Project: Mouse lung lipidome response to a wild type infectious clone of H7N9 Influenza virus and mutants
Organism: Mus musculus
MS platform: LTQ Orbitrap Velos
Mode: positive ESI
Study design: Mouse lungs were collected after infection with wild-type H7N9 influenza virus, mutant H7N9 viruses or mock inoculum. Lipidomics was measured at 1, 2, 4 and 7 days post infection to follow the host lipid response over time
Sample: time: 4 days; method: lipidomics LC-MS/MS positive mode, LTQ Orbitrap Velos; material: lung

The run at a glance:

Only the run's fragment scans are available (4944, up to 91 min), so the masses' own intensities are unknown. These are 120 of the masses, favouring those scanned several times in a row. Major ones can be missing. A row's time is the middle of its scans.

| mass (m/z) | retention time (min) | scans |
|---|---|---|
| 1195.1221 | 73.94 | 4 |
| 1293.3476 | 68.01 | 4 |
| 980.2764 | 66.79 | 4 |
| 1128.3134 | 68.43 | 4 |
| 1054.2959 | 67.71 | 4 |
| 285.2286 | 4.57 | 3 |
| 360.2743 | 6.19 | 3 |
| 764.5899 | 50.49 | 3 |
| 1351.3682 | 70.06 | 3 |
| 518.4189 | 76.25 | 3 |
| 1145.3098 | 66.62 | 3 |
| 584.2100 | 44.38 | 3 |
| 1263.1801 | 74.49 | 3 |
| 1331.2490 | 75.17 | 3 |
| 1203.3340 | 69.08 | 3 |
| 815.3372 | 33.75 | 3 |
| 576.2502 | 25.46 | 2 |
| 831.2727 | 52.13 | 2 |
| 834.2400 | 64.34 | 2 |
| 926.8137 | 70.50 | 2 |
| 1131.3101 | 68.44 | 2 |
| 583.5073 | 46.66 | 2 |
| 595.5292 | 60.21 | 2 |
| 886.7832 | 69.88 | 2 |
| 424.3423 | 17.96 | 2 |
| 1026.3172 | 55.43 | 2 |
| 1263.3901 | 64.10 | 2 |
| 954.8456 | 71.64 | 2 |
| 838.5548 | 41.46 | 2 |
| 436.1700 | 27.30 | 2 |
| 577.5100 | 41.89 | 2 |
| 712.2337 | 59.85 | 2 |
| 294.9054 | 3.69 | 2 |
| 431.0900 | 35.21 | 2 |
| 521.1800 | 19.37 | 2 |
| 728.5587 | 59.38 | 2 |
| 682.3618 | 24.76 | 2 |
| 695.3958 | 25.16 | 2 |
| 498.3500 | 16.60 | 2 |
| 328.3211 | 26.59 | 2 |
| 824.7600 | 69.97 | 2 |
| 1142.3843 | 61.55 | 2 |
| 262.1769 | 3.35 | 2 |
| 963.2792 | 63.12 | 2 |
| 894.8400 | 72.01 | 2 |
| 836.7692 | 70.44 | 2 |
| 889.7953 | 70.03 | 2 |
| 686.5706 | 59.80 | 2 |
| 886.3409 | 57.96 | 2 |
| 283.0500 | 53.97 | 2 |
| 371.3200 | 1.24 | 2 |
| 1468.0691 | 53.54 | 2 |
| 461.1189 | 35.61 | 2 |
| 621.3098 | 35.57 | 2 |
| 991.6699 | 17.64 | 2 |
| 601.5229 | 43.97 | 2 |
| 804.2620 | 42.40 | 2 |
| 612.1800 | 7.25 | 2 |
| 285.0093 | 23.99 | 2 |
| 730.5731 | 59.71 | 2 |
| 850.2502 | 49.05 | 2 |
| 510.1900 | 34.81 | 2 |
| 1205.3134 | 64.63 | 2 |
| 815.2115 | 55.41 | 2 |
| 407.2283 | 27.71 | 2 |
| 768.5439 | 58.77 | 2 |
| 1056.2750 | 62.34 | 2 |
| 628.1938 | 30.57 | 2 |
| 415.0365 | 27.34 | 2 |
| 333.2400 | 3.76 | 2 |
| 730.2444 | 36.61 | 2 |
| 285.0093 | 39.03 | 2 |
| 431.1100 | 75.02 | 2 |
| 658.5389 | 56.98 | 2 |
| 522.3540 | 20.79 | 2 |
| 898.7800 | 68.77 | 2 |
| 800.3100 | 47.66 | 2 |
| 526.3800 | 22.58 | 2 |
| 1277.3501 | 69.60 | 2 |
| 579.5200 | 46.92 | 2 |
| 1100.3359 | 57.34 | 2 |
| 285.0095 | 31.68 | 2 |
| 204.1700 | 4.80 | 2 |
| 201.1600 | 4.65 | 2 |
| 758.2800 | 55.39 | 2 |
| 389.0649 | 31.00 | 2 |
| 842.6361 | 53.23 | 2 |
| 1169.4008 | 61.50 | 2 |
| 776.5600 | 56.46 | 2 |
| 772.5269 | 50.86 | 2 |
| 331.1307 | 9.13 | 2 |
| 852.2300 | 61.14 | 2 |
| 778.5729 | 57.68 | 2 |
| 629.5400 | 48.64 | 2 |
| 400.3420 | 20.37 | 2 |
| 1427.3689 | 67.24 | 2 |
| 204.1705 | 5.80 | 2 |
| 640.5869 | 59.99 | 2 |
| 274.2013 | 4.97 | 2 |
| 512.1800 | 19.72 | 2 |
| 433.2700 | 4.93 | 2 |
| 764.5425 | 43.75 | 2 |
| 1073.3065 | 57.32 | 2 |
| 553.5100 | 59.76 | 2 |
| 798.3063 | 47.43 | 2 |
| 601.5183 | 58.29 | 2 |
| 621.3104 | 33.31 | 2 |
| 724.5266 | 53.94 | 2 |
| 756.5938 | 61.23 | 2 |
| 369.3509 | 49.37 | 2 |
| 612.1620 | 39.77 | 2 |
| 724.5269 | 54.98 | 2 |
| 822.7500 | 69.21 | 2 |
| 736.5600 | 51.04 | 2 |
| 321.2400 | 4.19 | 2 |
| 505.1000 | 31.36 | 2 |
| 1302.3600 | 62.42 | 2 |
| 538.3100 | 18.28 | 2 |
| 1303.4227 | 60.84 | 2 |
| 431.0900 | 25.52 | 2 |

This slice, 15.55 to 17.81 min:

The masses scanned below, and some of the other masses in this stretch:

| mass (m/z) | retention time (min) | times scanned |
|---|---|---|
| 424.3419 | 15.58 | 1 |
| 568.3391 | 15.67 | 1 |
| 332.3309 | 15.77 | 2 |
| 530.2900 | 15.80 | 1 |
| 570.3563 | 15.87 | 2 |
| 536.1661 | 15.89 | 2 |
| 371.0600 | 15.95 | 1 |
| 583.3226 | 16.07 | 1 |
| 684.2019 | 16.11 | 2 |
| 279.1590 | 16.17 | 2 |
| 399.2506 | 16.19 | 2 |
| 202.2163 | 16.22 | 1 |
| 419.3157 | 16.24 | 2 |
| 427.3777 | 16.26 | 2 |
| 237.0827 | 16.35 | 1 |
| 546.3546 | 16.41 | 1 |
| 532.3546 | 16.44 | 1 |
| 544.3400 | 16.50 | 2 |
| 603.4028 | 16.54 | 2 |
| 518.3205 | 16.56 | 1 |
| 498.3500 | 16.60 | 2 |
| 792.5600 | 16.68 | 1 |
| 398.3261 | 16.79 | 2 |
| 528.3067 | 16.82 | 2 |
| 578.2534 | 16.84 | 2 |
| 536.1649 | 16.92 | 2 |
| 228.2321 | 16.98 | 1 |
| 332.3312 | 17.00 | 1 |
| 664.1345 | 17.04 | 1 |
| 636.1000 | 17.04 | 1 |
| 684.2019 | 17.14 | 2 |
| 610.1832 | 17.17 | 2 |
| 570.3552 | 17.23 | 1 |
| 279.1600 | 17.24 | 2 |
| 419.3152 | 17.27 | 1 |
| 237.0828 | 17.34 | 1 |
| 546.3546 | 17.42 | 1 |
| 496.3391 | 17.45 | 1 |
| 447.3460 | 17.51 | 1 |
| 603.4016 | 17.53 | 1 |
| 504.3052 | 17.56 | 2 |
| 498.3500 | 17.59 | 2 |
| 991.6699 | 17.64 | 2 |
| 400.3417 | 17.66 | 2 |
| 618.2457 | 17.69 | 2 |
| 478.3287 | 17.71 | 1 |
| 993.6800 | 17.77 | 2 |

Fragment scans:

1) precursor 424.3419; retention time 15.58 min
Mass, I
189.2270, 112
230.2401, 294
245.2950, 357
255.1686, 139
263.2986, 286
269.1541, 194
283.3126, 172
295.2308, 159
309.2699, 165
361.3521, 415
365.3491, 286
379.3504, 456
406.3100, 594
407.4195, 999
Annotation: Ion formula probably C25H46NO4+.

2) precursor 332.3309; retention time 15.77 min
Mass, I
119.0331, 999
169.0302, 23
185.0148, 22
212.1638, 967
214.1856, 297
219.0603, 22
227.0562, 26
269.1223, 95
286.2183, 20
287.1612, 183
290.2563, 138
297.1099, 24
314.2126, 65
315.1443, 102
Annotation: Composition C23H42N+; not identified further. A better scan would help confirm this. Some main peaks are unassigned, so the spectrum may be mixed.

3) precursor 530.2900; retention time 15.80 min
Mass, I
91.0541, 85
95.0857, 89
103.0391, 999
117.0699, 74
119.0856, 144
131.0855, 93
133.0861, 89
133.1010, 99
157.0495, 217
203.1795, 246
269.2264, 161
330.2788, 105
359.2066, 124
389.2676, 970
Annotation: Ion C26H45NO8P+, likely [M+H]+ of C26H44NO8P; structure open. Class: Glycerophospholipids.
Assigned peaks:
- 389.2676 C24H37O4+ (loss of C2H8NO4P)
- 330.2788 C22H36NO+
- 269.2264 C20H29+
- 203.1795 C15H23+
- 157.0495 C7H9O4+
- 133.1010 C10H13+
- 133.0861 C6H13O3+
- 131.0855 C10H11+
- 119.0856 C9H11+
- 117.0699 C9H9+
- 103.0391 C4H7O3+
- 95.0857 C7H11+
- 91.0541 C7H7+
Possible structures for C26H44NO8P [M+H]+ (probability):
- CCCCCC=CCC=CCC=CCC=CCCCC(=O)OCC(COP(=O)(O)OCCN)OC=O (in silico) 0.07
- CCCCCC=CCC=CCC=CCC=CCCCC(=O)OC(COC=O)COP(=O)(O)OCCN (in silico) 0.06
- not listed 0.87

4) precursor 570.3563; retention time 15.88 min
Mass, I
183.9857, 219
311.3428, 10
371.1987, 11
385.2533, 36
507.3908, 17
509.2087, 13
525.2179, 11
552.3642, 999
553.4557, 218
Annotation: Composition C30H53NO7P+; not identified further. A better scan would help confirm this. Some main peaks are unassigned, so the spectrum may be mixed.

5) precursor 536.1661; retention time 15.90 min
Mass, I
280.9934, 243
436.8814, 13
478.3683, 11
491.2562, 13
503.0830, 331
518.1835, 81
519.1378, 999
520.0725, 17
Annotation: Likely siloxane background ion. A better scan would help confirm this.

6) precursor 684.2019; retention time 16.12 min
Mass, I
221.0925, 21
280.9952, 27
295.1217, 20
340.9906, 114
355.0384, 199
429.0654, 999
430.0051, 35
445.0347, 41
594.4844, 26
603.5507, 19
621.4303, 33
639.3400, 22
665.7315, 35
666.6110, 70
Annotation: Likely siloxane background ion. A better scan would help confirm this.

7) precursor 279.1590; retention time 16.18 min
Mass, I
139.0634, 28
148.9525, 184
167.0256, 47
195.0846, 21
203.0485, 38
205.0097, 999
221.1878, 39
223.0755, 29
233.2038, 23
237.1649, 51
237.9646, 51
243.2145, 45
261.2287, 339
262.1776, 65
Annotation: Composition C16H23O4+; not identified further. A better scan would help confirm this. Some main peaks are unassigned, so the spectrum may be mixed.

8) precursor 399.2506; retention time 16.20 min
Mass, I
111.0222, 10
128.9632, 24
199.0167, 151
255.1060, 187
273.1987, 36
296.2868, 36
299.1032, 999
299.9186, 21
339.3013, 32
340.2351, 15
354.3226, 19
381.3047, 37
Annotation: Composition C18H40O7P+; not identified further. A better scan would help confirm this. Some main peaks are unassigned, so the spectrum may be mixed.

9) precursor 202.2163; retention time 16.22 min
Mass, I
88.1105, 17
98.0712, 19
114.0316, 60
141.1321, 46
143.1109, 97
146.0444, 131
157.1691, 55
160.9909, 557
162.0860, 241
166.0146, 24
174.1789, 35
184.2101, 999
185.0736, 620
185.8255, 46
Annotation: Ion formula probably C12H28NO+. Some main peaks are unassigned, so the spectrum may be mixed.

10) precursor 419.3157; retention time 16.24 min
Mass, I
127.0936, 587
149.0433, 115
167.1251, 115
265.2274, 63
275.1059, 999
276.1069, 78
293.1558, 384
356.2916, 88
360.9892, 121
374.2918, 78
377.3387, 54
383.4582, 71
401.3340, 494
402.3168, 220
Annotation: Ion formula probably C26H43O4+. A better scan would help confirm this. Some main peaks are unassigned, so the spectrum may be mixed.

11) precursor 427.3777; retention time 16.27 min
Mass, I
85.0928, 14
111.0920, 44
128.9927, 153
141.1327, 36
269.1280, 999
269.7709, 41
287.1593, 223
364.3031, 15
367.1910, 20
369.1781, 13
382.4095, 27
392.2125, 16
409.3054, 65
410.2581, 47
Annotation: Composition C26H51O4+; not identified further. A better scan would help confirm this. Some main peaks are unassigned, so the spectrum may be mixed.

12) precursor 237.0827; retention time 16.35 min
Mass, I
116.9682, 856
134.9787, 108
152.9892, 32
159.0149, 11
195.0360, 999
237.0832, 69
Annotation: Likely inorganic or metal-containing ion.

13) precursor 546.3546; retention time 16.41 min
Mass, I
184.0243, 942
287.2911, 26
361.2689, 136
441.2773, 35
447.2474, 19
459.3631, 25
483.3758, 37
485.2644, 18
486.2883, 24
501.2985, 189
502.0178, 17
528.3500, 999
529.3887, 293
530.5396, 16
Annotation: Composition C28H53NO7P+; not identified further. A better scan would help confirm this.

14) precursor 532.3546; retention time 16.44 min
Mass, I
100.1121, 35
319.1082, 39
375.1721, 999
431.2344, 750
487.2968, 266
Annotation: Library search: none. Tentative formulas, best first: C31H51NO4P+, score 0.35. Mass differences fit C2H7N to 487.2968.

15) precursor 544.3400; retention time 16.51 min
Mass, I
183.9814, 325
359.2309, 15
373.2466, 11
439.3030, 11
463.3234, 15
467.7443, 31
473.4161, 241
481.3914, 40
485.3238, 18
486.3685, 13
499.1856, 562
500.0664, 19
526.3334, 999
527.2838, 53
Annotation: Composition C28H51NO7P+; not identified further. A better scan would help confirm this. Some main peaks are unassigned, so the spectrum may be mixed.

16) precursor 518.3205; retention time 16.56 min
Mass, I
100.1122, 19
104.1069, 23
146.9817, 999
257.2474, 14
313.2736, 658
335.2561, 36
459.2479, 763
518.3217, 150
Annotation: Ion C24H50NNaO7P+, likely [M+Na]+ of C24H50NO7P; structure open. Class: Glycerophospholipids.
Assigned peaks:
- 518.3217 C24H50NNaO7P+ (precursor)
- 459.2479 C21H41NaO7P+ (loss of C3H9N)
- 313.2736 C19H37O3+
- 146.9817 C2H5NaO4P+

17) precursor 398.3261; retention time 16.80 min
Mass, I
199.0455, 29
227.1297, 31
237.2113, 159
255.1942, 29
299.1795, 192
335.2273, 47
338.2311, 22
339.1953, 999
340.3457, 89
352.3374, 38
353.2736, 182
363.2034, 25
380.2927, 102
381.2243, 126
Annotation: Composition C23H44NO4+; not identified further. A better scan would help confirm this. Some main peaks are unassigned, so the spectrum may be mixed.

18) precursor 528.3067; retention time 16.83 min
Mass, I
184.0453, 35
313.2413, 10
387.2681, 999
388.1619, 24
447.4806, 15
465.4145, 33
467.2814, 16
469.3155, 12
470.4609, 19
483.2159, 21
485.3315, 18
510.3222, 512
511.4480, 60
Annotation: Probably LPE 22:5, C27H46NO7P, as [M+H]+. A better scan would help confirm this.

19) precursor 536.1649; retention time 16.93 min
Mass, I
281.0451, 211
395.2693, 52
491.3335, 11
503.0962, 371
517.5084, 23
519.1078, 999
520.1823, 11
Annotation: Likely siloxane background ion. A better scan would help confirm this.

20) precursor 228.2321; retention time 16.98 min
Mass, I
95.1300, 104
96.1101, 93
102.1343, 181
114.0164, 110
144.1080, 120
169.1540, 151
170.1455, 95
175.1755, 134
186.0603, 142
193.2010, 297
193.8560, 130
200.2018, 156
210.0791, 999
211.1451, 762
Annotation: Ion formula probably C14H30NO+. Some main peaks are unassigned, so the spectrum may be mixed.

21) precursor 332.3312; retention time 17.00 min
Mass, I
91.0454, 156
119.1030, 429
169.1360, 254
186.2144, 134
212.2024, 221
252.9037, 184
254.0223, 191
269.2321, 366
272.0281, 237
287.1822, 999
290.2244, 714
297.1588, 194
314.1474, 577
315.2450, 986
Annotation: Ion formula probably C23H42N+. A better scan would help confirm this.

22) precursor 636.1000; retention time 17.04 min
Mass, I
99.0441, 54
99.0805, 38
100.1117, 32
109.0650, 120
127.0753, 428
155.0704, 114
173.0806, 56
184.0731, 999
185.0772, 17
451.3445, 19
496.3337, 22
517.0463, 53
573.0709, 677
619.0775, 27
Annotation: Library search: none. No formula scored well. Small ions: 155.0704 C8H11O3+, 127.0753 C7H11O2+, 109.0650 C7H9O+, 99.0441 C5H7O2+.

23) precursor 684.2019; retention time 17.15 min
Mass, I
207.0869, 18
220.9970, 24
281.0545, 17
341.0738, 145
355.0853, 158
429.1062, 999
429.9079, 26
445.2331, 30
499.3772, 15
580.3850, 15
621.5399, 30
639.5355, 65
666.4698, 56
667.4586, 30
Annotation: Likely siloxane background ion. A better scan would help confirm this.

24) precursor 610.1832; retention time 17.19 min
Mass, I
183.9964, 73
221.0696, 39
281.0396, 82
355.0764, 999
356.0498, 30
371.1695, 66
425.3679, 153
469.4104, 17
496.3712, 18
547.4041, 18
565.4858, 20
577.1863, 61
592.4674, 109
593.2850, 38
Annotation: Likely siloxane background ion. A better scan would help confirm this.

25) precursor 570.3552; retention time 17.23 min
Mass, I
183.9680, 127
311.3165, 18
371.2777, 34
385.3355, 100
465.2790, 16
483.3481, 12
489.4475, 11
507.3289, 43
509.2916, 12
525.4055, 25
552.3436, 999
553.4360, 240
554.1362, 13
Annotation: Probably LPC 22:5, C30H52NO7P, as [M+H]+. A better scan would help confirm this.
Assigned peaks:
- 552.3436 C30H51NO6P+ (loss of H2O)

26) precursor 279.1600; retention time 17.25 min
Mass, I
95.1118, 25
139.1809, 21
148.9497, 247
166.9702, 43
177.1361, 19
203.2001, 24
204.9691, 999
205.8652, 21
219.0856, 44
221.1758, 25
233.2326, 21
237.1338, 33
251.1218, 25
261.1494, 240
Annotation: Composition C16H23O4+; not identified further. A better scan would help confirm this. Some main peaks are unassigned, so the spectrum may be mixed.

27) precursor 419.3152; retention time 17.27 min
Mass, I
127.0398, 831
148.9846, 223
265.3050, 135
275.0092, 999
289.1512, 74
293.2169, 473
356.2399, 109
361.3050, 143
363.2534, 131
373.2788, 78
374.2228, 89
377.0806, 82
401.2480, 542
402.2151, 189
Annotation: Ion formula probably C26H43O4+. Some main peaks are unassigned, so the spectrum may be mixed.

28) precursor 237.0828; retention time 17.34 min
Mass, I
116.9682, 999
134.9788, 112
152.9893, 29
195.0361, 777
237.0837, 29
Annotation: Likely inorganic or metal-containing ion.

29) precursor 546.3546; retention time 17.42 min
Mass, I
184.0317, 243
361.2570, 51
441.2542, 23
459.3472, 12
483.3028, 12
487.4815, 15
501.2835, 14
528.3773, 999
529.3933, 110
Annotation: Composition C28H53NO7P+; not identified further. A better scan would help confirm this. Some main peaks are unassigned, so the spectrum may be mixed.

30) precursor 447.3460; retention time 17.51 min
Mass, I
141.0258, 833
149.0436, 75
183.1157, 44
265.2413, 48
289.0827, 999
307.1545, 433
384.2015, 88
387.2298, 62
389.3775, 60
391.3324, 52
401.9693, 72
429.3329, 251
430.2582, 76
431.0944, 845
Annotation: Ion formula probably C28H47O4+. Some main peaks are unassigned, so the spectrum may be mixed.

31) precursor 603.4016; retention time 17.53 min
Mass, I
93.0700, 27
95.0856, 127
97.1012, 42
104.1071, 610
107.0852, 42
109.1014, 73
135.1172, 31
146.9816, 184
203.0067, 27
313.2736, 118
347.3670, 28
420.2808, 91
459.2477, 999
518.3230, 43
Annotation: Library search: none. No formula scored well. Small ions: 109.1014 C8H13+, 104.1071 C5H14NO+, 95.0856 C7H11+. Possible markers: 104.1071 (choline).

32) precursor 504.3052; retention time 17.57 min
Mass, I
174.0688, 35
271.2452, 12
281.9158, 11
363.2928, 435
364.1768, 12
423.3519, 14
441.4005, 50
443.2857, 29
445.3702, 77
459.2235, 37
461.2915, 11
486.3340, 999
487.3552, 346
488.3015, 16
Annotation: Composition C25H47NO7P+; not identified further. A better scan would help confirm this. Some main peaks are unassigned, so the spectrum may be mixed.

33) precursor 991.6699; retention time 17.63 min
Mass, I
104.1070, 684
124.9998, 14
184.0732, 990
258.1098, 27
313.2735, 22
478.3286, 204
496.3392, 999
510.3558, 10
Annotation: Composition C48H101N2O14P2+; not identified further. Class: Glycerophospholipids.
Assigned peaks:
- 496.3392 C24H51NO7P+
- 478.3286 C24H49NO6P+
- 184.0732 C5H15NO4P+
- 104.1070 C5H14NO+

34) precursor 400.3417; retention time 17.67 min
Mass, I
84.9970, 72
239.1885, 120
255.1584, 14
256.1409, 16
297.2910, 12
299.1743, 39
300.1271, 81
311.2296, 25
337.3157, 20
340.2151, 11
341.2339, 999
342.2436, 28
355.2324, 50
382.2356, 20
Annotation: Composition C23H46NO4+; not identified further. A better scan would help confirm this. Some main peaks are unassigned, so the spectrum may be mixed.

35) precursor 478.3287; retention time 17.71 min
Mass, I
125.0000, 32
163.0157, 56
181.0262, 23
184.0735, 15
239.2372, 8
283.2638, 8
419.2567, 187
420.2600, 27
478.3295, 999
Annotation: Composition C24H49NO6P+; not identified further. Class: Glycerophospholipids.
Assigned peaks:
- 478.3295 C24H49NO6P+ (precursor)
- 419.2567 C21H40O6P+ (loss of C3H9N)
- 283.2638 C18H35O2+ (loss of C6H14NO4P)
- 239.2372 C16H31O+
- 184.0735 C5H15NO4P+
- 181.0262 C5H10O5P+
- 163.0157 C5H8O4P+
- 125.0000 C2H6O4P+

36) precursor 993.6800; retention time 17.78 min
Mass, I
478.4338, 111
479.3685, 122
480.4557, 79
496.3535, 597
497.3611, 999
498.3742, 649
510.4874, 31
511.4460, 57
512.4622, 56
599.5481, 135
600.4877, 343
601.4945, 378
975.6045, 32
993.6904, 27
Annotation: Ion formula probably C48H101N2O14P2+. What was isolated is the M+2 isotope of that ion.

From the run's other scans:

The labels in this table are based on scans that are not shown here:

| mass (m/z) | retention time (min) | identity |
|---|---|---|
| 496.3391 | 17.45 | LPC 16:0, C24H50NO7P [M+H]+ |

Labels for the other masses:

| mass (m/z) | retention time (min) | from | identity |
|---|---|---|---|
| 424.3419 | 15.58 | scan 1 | tentatively C25H46NO4+ |
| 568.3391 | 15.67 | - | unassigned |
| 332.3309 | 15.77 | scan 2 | probably C23H42N+ (the spectrum may be mixed) |
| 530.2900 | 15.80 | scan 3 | probably C26H44NO8P [M+H]+ |
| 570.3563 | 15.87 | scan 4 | probably C30H53NO7P+ (the spectrum may be mixed) |
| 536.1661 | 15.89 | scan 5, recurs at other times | probably a siloxane background ion (perhaps background, or a peak's tail) |
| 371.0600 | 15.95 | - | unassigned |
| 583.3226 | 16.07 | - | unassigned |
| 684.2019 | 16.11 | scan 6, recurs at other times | probably a siloxane background ion (perhaps background, or a peak's tail) |
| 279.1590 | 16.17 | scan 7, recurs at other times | probably C16H23O4+ (the spectrum may be mixed) (perhaps background, or a peak's tail) |
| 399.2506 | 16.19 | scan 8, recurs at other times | probably C18H40O7P+ (the spectrum may be mixed) (perhaps background, or a peak's tail) |
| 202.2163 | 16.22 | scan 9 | tentatively C12H28NO+ (the spectrum may be mixed) |
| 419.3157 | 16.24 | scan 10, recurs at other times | tentatively C26H43O4+ (the spectrum may be mixed) (perhaps background, or a peak's tail) |
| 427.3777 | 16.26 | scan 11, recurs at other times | probably C26H51O4+ (the spectrum may be mixed) (perhaps background, or a peak's tail) |
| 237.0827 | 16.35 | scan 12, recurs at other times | probably an inorganic or metal-containing ion (perhaps background, or a peak's tail) |
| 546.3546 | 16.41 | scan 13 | probably C28H53NO7P+ |
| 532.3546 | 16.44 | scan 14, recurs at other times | unassigned (perhaps background, or a peak's tail) |
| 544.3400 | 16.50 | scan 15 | probably C28H51NO7P+ (the spectrum may be mixed) |
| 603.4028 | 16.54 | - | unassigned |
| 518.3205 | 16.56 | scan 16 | probably C24H50NO7P [M+Na]+ |
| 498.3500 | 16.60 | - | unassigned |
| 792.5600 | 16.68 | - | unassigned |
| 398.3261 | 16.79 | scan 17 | probably C23H44NO4+ (the spectrum may be mixed) |
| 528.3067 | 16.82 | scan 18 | likely LPE 22:5, C27H46NO7P [M+H]+ |
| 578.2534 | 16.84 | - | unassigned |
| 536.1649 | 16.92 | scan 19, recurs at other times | probably a siloxane background ion (perhaps background, or a peak's tail) |
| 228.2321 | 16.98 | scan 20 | tentatively C14H30NO+ (the spectrum may be mixed) |
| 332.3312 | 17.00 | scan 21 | tentatively C23H42N+ |
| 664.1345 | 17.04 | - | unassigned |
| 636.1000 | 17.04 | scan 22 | unassigned |
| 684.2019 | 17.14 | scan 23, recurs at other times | probably a siloxane background ion (perhaps background, or a peak's tail) |
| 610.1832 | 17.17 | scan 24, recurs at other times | probably a siloxane background ion (perhaps background, or a peak's tail) |
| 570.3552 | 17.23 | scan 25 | likely LPC 22:5, C30H52NO7P [M+H]+ |
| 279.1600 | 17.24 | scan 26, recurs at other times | probably C16H23O4+ (the spectrum may be mixed) (perhaps background, or a peak's tail) |
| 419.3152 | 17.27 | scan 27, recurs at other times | tentatively C26H43O4+ (the spectrum may be mixed) (perhaps background, or a peak's tail) |
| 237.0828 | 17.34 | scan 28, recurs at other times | probably an inorganic or metal-containing ion (perhaps background, or a peak's tail) |
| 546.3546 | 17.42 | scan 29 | probably C28H53NO7P+ (the spectrum may be mixed) |
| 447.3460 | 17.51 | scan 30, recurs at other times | tentatively C28H47O4+ (the spectrum may be mixed) (perhaps background, or a peak's tail) |
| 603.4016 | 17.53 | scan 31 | unassigned |
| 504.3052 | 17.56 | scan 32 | probably C25H47NO7P+ (the spectrum may be mixed) |
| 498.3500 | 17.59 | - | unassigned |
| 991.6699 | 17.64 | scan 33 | C48H101N2O14P2+ |
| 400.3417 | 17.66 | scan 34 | probably C23H46NO4+ (the spectrum may be mixed) |
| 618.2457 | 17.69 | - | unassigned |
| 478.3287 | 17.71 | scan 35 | C24H49NO6P+ |
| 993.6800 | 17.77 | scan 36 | perhaps an isotope peak of C48H101N2O14P2+ |